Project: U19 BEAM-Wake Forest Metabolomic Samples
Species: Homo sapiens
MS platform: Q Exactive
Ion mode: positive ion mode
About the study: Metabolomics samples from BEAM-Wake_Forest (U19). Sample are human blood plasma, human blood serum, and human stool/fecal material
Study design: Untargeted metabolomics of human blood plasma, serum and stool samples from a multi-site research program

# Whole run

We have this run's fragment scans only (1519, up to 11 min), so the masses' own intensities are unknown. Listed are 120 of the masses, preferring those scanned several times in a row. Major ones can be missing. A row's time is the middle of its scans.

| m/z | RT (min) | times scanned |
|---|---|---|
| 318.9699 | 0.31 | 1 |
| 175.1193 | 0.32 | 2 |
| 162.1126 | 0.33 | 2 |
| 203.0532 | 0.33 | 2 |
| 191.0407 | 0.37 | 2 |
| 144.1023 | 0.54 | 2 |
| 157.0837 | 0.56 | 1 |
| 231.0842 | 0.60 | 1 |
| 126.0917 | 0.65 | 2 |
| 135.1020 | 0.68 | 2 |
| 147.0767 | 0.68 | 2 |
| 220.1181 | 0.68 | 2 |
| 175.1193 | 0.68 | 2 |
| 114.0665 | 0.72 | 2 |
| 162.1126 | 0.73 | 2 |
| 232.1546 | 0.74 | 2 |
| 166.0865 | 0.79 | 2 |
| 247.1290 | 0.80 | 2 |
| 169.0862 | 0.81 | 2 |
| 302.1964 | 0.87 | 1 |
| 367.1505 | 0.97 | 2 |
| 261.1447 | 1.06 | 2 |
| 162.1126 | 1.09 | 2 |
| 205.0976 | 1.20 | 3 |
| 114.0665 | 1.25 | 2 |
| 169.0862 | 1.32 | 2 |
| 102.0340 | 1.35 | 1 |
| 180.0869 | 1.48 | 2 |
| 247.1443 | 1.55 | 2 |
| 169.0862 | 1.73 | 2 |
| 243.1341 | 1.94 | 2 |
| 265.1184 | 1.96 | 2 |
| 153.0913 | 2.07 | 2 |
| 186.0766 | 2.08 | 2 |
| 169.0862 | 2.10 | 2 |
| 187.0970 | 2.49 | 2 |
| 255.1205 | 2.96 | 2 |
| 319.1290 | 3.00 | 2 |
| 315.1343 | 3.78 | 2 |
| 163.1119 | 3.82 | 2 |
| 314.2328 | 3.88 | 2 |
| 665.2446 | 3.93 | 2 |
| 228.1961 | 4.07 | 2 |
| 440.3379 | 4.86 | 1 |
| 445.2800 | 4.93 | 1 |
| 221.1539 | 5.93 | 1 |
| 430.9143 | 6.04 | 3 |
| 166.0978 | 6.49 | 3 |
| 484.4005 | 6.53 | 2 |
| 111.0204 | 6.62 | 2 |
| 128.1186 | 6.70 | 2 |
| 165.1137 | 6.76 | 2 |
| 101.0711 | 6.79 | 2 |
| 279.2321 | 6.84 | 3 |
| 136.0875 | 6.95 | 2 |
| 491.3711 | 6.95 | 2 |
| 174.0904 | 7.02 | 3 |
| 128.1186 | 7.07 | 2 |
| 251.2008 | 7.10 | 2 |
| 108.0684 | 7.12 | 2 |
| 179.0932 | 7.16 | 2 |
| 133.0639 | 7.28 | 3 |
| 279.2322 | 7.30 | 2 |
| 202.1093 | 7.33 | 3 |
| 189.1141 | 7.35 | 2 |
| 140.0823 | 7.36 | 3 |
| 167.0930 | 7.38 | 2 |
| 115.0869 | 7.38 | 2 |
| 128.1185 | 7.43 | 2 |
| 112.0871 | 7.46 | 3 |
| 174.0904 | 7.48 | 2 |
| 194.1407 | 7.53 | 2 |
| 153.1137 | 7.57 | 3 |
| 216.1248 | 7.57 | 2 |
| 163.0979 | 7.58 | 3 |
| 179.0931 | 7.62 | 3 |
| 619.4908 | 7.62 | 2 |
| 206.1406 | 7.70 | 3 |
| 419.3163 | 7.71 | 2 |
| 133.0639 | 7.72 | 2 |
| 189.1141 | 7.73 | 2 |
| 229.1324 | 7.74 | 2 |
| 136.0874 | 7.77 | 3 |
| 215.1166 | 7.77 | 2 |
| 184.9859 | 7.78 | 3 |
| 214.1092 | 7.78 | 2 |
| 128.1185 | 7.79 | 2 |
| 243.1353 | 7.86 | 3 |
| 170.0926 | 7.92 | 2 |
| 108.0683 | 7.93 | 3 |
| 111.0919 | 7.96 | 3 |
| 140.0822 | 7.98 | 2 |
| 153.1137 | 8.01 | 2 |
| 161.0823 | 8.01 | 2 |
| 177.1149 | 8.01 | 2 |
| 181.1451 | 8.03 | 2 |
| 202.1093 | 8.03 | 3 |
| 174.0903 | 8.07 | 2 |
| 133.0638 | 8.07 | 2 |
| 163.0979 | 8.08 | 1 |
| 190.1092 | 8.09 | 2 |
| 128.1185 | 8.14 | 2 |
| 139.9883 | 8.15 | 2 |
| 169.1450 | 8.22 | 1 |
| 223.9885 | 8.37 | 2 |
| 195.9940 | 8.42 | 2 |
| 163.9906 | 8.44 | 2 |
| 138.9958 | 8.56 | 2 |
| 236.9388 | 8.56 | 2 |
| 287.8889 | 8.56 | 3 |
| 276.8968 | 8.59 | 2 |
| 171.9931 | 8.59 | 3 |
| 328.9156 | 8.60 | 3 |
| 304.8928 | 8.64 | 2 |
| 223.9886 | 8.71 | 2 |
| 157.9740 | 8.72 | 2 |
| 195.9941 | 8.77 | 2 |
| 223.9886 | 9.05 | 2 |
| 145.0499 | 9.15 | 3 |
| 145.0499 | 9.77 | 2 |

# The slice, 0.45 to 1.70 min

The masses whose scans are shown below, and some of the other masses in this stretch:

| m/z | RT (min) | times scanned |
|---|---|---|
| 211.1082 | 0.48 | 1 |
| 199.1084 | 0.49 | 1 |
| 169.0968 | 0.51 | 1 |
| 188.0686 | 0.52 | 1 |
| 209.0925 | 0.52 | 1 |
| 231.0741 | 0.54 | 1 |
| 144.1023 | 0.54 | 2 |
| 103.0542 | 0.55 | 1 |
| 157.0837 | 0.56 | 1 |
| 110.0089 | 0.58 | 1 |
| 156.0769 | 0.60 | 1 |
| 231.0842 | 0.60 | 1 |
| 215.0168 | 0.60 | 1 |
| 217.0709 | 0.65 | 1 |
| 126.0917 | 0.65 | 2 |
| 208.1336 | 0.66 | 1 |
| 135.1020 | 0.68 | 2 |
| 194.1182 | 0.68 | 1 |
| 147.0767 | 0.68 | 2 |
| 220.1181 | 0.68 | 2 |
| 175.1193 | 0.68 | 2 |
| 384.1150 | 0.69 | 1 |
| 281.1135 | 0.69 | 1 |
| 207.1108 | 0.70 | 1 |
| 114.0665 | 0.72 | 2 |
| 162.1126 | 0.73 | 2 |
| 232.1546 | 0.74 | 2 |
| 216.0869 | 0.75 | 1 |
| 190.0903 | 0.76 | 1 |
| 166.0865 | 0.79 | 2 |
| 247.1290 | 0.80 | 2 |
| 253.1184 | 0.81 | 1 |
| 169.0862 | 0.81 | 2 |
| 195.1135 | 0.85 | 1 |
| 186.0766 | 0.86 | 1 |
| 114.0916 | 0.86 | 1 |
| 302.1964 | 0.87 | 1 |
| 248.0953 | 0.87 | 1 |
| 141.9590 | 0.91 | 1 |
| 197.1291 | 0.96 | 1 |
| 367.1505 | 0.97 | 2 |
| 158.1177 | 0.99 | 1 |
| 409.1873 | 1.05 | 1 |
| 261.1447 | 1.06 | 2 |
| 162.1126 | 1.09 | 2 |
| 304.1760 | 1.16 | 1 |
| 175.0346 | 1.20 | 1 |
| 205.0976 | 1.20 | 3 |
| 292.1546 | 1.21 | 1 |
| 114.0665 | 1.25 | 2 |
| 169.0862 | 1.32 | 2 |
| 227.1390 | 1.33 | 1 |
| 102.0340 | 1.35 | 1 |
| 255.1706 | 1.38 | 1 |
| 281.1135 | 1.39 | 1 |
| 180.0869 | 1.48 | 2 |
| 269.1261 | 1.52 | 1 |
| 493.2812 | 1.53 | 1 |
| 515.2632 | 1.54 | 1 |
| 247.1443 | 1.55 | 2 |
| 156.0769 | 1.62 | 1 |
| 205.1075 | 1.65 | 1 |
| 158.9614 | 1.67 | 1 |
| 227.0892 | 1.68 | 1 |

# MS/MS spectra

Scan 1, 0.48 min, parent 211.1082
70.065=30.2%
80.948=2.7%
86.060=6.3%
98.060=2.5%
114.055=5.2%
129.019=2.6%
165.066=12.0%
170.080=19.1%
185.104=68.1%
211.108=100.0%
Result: The ion is C10H15N2O3+. This scan alone may not settle the call.

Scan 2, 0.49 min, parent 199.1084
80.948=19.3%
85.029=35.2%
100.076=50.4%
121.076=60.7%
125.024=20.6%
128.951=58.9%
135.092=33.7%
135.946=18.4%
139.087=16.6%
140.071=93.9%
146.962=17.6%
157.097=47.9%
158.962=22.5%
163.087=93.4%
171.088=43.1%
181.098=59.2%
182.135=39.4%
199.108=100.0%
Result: Tentative composition C9H15N2O3+. Confidence 0.64.
Peak formulas, by exact mass: 199.108 C9H15N2O3+ (precursor); 181.098 C9H13N2O2+ loss of H2O; 163.087 C9H11N2O+ loss of 2 H2O; 157.097 C7H13N2O2+ loss of C2H2O; 140.071 C7H10NO2+ loss of C2H5NO; 139.087 C7H11N2O+ loss of C2H4O2; 135.092 C8H11N2+ loss of CH2O2 + H2O; 125.024 C6H5O3+ loss of C3H10N2; 121.076 C7H9N2+ loss of C2H6O3; 100.076 C5H10NO+ loss of C4H5NO2; 85.029 C4H5O2+

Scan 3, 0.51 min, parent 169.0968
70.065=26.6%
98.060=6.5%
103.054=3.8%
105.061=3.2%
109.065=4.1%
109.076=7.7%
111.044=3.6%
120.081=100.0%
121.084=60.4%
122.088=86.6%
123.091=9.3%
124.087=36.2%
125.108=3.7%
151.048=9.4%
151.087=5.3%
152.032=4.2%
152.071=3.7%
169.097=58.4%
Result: The ion is C8H13N2O2+.

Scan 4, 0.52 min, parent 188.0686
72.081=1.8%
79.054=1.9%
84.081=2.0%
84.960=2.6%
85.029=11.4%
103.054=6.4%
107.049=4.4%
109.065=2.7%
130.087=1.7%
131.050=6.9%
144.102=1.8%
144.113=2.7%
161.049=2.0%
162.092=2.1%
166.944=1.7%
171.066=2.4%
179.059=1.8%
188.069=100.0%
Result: Tentative composition C9H11NNaO2+. This ion alone may not settle the call. Confidence 0.82.
Peak formulas, by exact mass: 188.069 C9H11NNaO2+ (precursor); 171.066 C9H10NNaO+•; 131.050 C9H7O+; 109.065 C7H9O+ loss of C2H2NNaO; 107.049 C7H7O+ loss of C2H4NNaO; 103.054 C8H7+ loss of CH4NNaO2; 85.029 C4H5O2+; 84.081 C5H10N+; 79.054 C6H7+

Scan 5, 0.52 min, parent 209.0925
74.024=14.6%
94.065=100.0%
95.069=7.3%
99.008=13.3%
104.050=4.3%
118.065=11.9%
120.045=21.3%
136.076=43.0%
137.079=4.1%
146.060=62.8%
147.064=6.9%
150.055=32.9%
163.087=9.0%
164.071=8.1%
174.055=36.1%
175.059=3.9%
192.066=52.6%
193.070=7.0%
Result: Level 2: Kynurenine | C10H12N2O3 | [M+H]+ | Nc1ccccc1C(=O)CC(N)C(=O)O.
Peak formulas, by exact mass: 192.066 C10H10NO3+ loss of NH3; 174.055 C10H8NO2+ loss of H2O + NH3; 164.071 C9H10NO2+ loss of CH3NO; 163.087 C9H11N2O+ loss of CH2O2; 150.055 C8H8NO2+ loss of C2H5NO; 146.060 C9H8NO+ loss of CH5NO2; 136.076 C8H10NO+ (*CC(=O)c1ccccc1N); 120.045 C7H6NO+ (*C(=O)c1ccccc1N); 118.065 C8H8N+ loss of C2H5NO3; 104.050 C7H6N+; 99.008 C4H3O3+; 94.065 C6H8N+ (*c1ccccc1N); 74.024 C2H4NO2+

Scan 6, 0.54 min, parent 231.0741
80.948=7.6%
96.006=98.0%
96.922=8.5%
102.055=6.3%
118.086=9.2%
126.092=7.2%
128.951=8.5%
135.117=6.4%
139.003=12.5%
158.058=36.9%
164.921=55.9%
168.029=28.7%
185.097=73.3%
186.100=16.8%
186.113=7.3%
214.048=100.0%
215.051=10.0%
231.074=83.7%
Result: Comes out with scan 5, and the two masses fit one molecule, C10H12N2O3, as [M+H]+ there and [M+Na]+ here. Likely Kynurenine, Nc1ccccc1C(=O)CC(N)C(=O)O (C10H12N2O3, [M+Na]+). Confidence 0.82. Likely class: Organooxygen compounds.
Peak formulas, by exact mass: 231.074 C10H12N2NaO3+ (precursor); 214.048 C10H9NNaO3+ loss of NH3; 158.058 C8H9NNaO+ loss of C2H3NO2; 126.092 C7H12NO+; 102.055 C4H8NO2+; 96.006 C2H3NNaO2+
Chance of each structure for C10H12N2O3 [M+Na]+: Kynurenine, Nc1ccccc1C(=O)CC(N)C(=O)O: 82%; something else: 18%

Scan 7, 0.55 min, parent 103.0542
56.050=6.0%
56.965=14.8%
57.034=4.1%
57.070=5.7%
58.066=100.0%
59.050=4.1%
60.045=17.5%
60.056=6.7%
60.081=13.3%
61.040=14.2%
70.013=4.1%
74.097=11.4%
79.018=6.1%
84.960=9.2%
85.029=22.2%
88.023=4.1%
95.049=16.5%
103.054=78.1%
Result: Tentative composition C8H7+. The call may need more than this one scan. Some main peaks are unassigned, so the spectrum may be mixed.

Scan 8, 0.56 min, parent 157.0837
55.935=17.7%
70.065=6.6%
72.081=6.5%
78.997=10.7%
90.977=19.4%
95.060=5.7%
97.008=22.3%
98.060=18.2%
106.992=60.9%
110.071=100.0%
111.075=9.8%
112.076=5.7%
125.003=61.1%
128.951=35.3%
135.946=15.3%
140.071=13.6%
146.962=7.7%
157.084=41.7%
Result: Tentative composition C6H14NaO3+. This scan alone may not settle the call. Some main peaks are unassigned, so the spectrum may be mixed.

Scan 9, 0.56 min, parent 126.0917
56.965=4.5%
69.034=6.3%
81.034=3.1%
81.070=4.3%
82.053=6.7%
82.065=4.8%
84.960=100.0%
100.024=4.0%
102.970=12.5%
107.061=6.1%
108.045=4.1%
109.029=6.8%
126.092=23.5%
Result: The ion is C7H12NO+. This scan alone may not settle the call. Some main peaks are unassigned, so the spectrum may be mixed.

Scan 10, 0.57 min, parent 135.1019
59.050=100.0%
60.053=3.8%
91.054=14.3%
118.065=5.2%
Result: Likely formula C6H14O3 ([M+H]+, ion C6H15O3+). Confidence 0.92. Likely class: Organooxygen compounds. This scan alone may not settle the call.
Peak formulas, by exact mass: 59.050 C3H7O+ loss of C3H8O2

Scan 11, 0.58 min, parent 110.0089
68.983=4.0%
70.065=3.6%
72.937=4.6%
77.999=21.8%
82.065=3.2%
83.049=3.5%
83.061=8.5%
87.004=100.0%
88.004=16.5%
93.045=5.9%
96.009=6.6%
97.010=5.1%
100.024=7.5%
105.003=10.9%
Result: Reads as magnesium adduct ion (MgC3H4NO2+). Confidence 0.94.

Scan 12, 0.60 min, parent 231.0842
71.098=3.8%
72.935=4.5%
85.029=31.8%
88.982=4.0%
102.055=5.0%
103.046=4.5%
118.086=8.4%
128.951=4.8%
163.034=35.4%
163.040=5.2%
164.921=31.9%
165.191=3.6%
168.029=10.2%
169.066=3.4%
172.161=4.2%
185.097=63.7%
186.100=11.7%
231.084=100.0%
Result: Tentative composition C8H16NaO6+. This scan alone may not settle the call. Some main peaks are unassigned, so the spectrum may be mixed.

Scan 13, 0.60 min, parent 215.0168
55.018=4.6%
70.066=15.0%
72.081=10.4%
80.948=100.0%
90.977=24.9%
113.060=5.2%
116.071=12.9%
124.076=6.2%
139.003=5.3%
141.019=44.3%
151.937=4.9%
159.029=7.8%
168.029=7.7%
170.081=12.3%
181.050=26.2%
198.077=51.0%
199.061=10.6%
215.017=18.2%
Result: Reads as inorganic or metal-containing ion. This scan alone may not settle the call. Confidence 0.78.

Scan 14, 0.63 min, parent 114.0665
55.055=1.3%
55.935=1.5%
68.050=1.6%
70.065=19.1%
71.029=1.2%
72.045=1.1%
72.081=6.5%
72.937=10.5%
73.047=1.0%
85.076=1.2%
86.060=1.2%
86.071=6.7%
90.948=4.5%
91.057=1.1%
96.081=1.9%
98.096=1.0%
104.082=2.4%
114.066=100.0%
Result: Tentative composition C4H8N3O+.

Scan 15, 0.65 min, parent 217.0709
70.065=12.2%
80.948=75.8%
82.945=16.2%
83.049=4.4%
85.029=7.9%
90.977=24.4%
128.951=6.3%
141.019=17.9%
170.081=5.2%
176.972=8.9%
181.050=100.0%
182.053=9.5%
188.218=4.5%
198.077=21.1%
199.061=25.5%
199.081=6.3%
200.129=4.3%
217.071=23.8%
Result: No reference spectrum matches. No confident formula. Mass differences fit H2O to 199.061, 2 H2O to 181.050. By mass alone: 141.019 C6H5O4+, 85.029 C4H5O2+, 70.065 C4H8N+.

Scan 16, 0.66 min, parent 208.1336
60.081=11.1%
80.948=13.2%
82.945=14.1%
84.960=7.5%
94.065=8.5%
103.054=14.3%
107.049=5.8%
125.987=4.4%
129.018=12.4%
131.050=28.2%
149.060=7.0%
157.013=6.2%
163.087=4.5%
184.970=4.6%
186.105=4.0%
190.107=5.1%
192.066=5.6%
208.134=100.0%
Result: The ion is C12H18NO2+. This scan alone may not settle the call.

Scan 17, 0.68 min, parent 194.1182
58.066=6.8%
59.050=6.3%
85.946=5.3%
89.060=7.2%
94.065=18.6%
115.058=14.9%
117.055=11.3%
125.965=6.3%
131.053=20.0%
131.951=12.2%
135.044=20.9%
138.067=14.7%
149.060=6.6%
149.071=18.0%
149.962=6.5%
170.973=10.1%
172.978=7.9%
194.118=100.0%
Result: Tentative composition C11H16NO2+. This scan alone may not settle the call.

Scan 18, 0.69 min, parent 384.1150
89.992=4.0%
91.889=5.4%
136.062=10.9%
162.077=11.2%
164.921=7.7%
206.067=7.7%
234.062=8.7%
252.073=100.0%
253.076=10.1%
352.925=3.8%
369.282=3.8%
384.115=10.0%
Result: Putatively S-N6-succinyladenosine (C14H17N5O8, [M+H]+): O=C(O)CC(Nc1ncnc2c1ncn2C1OC(CO)C(O)C1O)C(=O)O. Compound class: Nucleosides, nucleotides, and analogues / Purine nucleosides.
Peak formulas, by exact mass: 384.115 C14H18N5O8+ (precursor); 252.073 C9H10N5O4+ (*n1cnc2c(NC(CC(=O)O)C(=O)O)ncnc21); 206.067 C8H8N5O2+; 136.062 C5H6N5+ protonated adenine

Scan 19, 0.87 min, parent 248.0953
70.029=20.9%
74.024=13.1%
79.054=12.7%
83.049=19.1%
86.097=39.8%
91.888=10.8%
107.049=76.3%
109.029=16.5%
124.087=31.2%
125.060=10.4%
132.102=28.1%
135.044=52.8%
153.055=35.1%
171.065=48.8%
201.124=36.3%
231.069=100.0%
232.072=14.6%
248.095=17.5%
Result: The ion is C10H18NO4S+. Confidence 0.97.
Peak formulas, by exact mass: 248.095 C10H18NO4S+ (precursor); 231.069 C10H15O4S+ loss of NH3; 171.065 C8H11O4+ loss of C2H7NS; 153.055 C8H9O3+; 135.044 C8H7O2+; 125.060 C7H9O2+; 109.029 C6H5O2+; 107.049 C7H7O+; 83.049 C5H7O+; 79.054 C6H7+

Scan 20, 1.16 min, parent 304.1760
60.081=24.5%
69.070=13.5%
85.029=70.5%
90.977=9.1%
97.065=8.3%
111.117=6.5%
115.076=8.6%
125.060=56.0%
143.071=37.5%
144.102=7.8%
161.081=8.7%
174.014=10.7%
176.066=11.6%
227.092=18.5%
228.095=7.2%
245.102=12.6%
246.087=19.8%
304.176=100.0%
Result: [M+H]+ of CAR 7:1;O2, C14H25NO6 (rule-based lipid annotation).
Peak formulas, by exact mass: 304.176 C14H26NO6+ (precursor); 245.102 C11H17O6+ loss of C3H9N; 227.092 C11H15O5+; 161.081 C7H13O4+; 144.102 C7H14NO2+; 143.071 C7H11O3+; 125.060 C7H9O2+; 115.076 C6H11O2+; 111.117 C8H15+; 97.065 C6H9O+; 85.029 C4H5O2+; 69.070 C5H9+; 60.081 C3H10N+

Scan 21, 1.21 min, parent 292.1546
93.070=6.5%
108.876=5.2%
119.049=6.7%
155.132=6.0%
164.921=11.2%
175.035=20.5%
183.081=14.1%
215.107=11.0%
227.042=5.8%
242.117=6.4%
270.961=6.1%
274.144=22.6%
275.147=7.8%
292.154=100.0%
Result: The ion is C16H22NO4+. Confidence 0.90.
Peak formulas, by exact mass: 292.154 C16H22NO4+ (precursor); 274.144 C16H20NO3+ loss of H2O; 242.117 C15H16NO2+; 215.107 C14H15O2+ loss of C2H7NO2; 183.081 C13H11O+; 119.049 C8H7O+; 93.070 C7H9+

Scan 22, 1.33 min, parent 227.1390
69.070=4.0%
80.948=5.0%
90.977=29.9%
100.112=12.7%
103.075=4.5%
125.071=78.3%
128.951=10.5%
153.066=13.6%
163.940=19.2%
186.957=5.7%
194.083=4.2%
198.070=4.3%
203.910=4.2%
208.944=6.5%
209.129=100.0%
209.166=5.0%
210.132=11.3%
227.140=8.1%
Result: Likely formula C11H18N2O3 ([M+H]+, ion C11H19N2O3+). Confidence 0.96.
Peak formulas, by exact mass: 227.140 C11H19N2O3+ (precursor); 209.129 C11H17N2O2+ loss of H2O; 153.066 C7H9N2O2+ loss of C4H10O; 125.071 C6H9N2O+; 103.075 C5H11O2+; 100.112 C6H14N+

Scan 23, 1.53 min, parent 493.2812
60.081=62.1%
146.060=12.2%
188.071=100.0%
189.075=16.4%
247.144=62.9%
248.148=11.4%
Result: The ion is C28H37N4O4+. Confidence 0.97.
Peak formulas, by exact mass: 247.144 C14H19N2O2+; 188.071 C11H10NO2+; 146.060 C9H8NO+; 60.081 C3H10N+

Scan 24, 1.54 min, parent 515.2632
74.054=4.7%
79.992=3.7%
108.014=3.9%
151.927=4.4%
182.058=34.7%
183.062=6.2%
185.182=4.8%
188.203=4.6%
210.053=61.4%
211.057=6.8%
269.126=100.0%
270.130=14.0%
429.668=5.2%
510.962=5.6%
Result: Tentative composition C28H36N4NaO4+. Confidence 0.53.
Peak formulas, by exact mass: 269.126 C14H18N2NaO2+; 210.053 C11H9NNaO2+; 182.058 C10H9NNaO+

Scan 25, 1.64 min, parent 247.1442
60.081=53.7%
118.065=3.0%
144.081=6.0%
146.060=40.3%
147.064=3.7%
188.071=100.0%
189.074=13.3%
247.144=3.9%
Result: [M+H]+, C14H18N2O2, C[N+](C)(C)C(Cc1c[nH]c2ccccc12)C(=O)[O-], Hypaphorine [level 2].
Peak formulas, by exact mass: 247.144 C14H19N2O2+ (precursor); 188.071 C11H10NO2+ loss of C3H9N; 146.060 C9H8NO+; 144.081 C10H10N+; 118.065 C8H8N+ (*c1c[nH]c2ccccc12); 60.081 C3H10N+ protonated trimethylamine

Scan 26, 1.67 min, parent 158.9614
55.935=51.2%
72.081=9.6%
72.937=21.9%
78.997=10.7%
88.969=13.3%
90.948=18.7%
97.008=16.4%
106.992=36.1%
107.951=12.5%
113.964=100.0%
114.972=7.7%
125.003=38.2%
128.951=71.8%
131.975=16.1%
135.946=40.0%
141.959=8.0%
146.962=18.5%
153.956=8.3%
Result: Reads as salt cluster ion. Confidence 0.80.

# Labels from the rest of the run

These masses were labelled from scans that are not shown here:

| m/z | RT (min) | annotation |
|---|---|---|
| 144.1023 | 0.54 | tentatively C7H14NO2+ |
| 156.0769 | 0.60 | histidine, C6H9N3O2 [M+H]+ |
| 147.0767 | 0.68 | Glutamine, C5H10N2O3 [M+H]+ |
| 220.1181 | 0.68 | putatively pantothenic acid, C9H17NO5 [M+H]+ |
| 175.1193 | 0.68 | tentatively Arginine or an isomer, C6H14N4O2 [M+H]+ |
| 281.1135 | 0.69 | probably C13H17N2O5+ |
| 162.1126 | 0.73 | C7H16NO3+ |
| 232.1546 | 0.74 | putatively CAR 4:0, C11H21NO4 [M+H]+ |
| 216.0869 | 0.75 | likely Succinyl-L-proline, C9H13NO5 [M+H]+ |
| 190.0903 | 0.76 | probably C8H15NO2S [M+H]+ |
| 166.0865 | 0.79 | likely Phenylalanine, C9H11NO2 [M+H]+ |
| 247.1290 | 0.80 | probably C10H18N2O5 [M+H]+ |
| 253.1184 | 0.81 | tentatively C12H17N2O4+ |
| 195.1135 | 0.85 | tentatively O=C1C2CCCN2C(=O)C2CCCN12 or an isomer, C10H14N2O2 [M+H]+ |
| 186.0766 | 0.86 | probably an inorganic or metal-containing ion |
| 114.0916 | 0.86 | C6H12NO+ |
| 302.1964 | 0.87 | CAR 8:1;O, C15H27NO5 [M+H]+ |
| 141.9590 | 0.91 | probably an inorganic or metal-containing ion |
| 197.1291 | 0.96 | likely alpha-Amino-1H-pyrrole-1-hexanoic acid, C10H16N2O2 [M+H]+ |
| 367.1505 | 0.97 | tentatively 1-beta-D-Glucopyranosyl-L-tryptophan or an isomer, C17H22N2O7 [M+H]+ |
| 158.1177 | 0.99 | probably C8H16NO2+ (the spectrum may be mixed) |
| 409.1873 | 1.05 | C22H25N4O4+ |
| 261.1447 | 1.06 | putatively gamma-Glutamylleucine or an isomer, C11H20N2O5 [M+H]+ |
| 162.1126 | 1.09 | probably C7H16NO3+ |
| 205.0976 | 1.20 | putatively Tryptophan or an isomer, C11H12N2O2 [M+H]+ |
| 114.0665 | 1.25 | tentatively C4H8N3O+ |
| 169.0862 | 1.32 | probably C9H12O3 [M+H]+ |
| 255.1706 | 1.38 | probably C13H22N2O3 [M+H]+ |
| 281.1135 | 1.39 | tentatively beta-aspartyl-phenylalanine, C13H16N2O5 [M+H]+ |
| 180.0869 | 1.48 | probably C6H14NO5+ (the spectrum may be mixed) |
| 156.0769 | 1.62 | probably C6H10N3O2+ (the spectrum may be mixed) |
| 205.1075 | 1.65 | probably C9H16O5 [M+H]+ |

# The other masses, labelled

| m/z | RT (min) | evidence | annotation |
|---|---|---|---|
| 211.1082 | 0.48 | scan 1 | probably C10H15N2O3+ |
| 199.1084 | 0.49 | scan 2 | tentatively C9H15N2O3+ |
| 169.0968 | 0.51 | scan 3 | probably C8H13N2O2+ |
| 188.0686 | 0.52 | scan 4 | tentatively C9H11NNaO2+ |
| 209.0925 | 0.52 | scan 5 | putatively Kynurenine, C10H12N2O3 [M+H]+ |
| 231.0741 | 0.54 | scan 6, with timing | probably [M+Na]+ of the molecule that gives 209.0925 (putatively Kynurenine) |
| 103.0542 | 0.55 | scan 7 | tentatively C8H7+ (the spectrum may be mixed) |
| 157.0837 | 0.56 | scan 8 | tentatively C6H14NaO3+ (the spectrum may be mixed) |
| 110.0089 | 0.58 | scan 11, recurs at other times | probably a magnesium adduct ion (perhaps background, or a peak's tail) |
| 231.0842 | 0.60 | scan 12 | tentatively C8H16NaO6+ (the spectrum may be mixed) |
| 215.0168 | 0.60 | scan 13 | probably an inorganic or metal-containing ion |
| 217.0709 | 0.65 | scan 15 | unknown |
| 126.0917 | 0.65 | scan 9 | probably C7H12NO+ (the spectrum may be mixed) |
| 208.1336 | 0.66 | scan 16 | probably C12H18NO2+ |
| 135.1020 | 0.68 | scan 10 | probably C6H14O3 [M+H]+ |
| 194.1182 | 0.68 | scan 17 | tentatively C11H16NO2+ |
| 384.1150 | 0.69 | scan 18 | putatively S-N6-succinyladenosine, C14H17N5O8 [M+H]+ |
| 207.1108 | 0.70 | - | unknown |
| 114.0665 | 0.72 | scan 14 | tentatively C4H8N3O+ |
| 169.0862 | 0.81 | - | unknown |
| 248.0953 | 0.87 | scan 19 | C10H18NO4S+ |
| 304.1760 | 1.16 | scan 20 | CAR 7:1;O2, C14H25NO6 [M+H]+ |
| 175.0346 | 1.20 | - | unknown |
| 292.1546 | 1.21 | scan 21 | C16H22NO4+ |
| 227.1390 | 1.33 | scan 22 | probably C11H18N2O3 [M+H]+ |
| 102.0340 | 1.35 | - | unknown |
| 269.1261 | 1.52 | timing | probably [M+Na]+ of the molecule that gives 247.1443 (putatively Hypaphorine) |
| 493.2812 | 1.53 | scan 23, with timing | probably [2M+H]+ of the molecule that gives 247.1443 (putatively Hypaphorine) |
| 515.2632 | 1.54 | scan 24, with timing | probably [2M+Na]+ of the molecule that gives 247.1443 (putatively Hypaphorine) |
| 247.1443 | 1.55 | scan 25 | putatively Hypaphorine, C14H18N2O2 [M+H]+ |
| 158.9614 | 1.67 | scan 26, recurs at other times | probably a salt cluster ion (perhaps background, or a peak's tail) |
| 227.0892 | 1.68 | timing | probably [M+Na]+ of the molecule that gives 205.1075 (C9H16O5) |

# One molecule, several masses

- At 0.52 min, 2 masses probably come from one molecule, putatively Kynurenine (C10H12N2O3): 209.0925 [M+H]+ and 231.0741 [M+Na]+.
- At 1.55 min, 4 masses probably come from one molecule, putatively Hypaphorine (C14H18N2O2): 247.1443 [M+H]+, 269.1261 [M+Na]+, 493.2812 [2M+H]+ and 515.2632 [2M+Na]+.
- At 1.65 min, 2 masses probably come from one molecule, C9H16O5: 205.1075 [M+H]+ and 227.0892 [M+Na]+.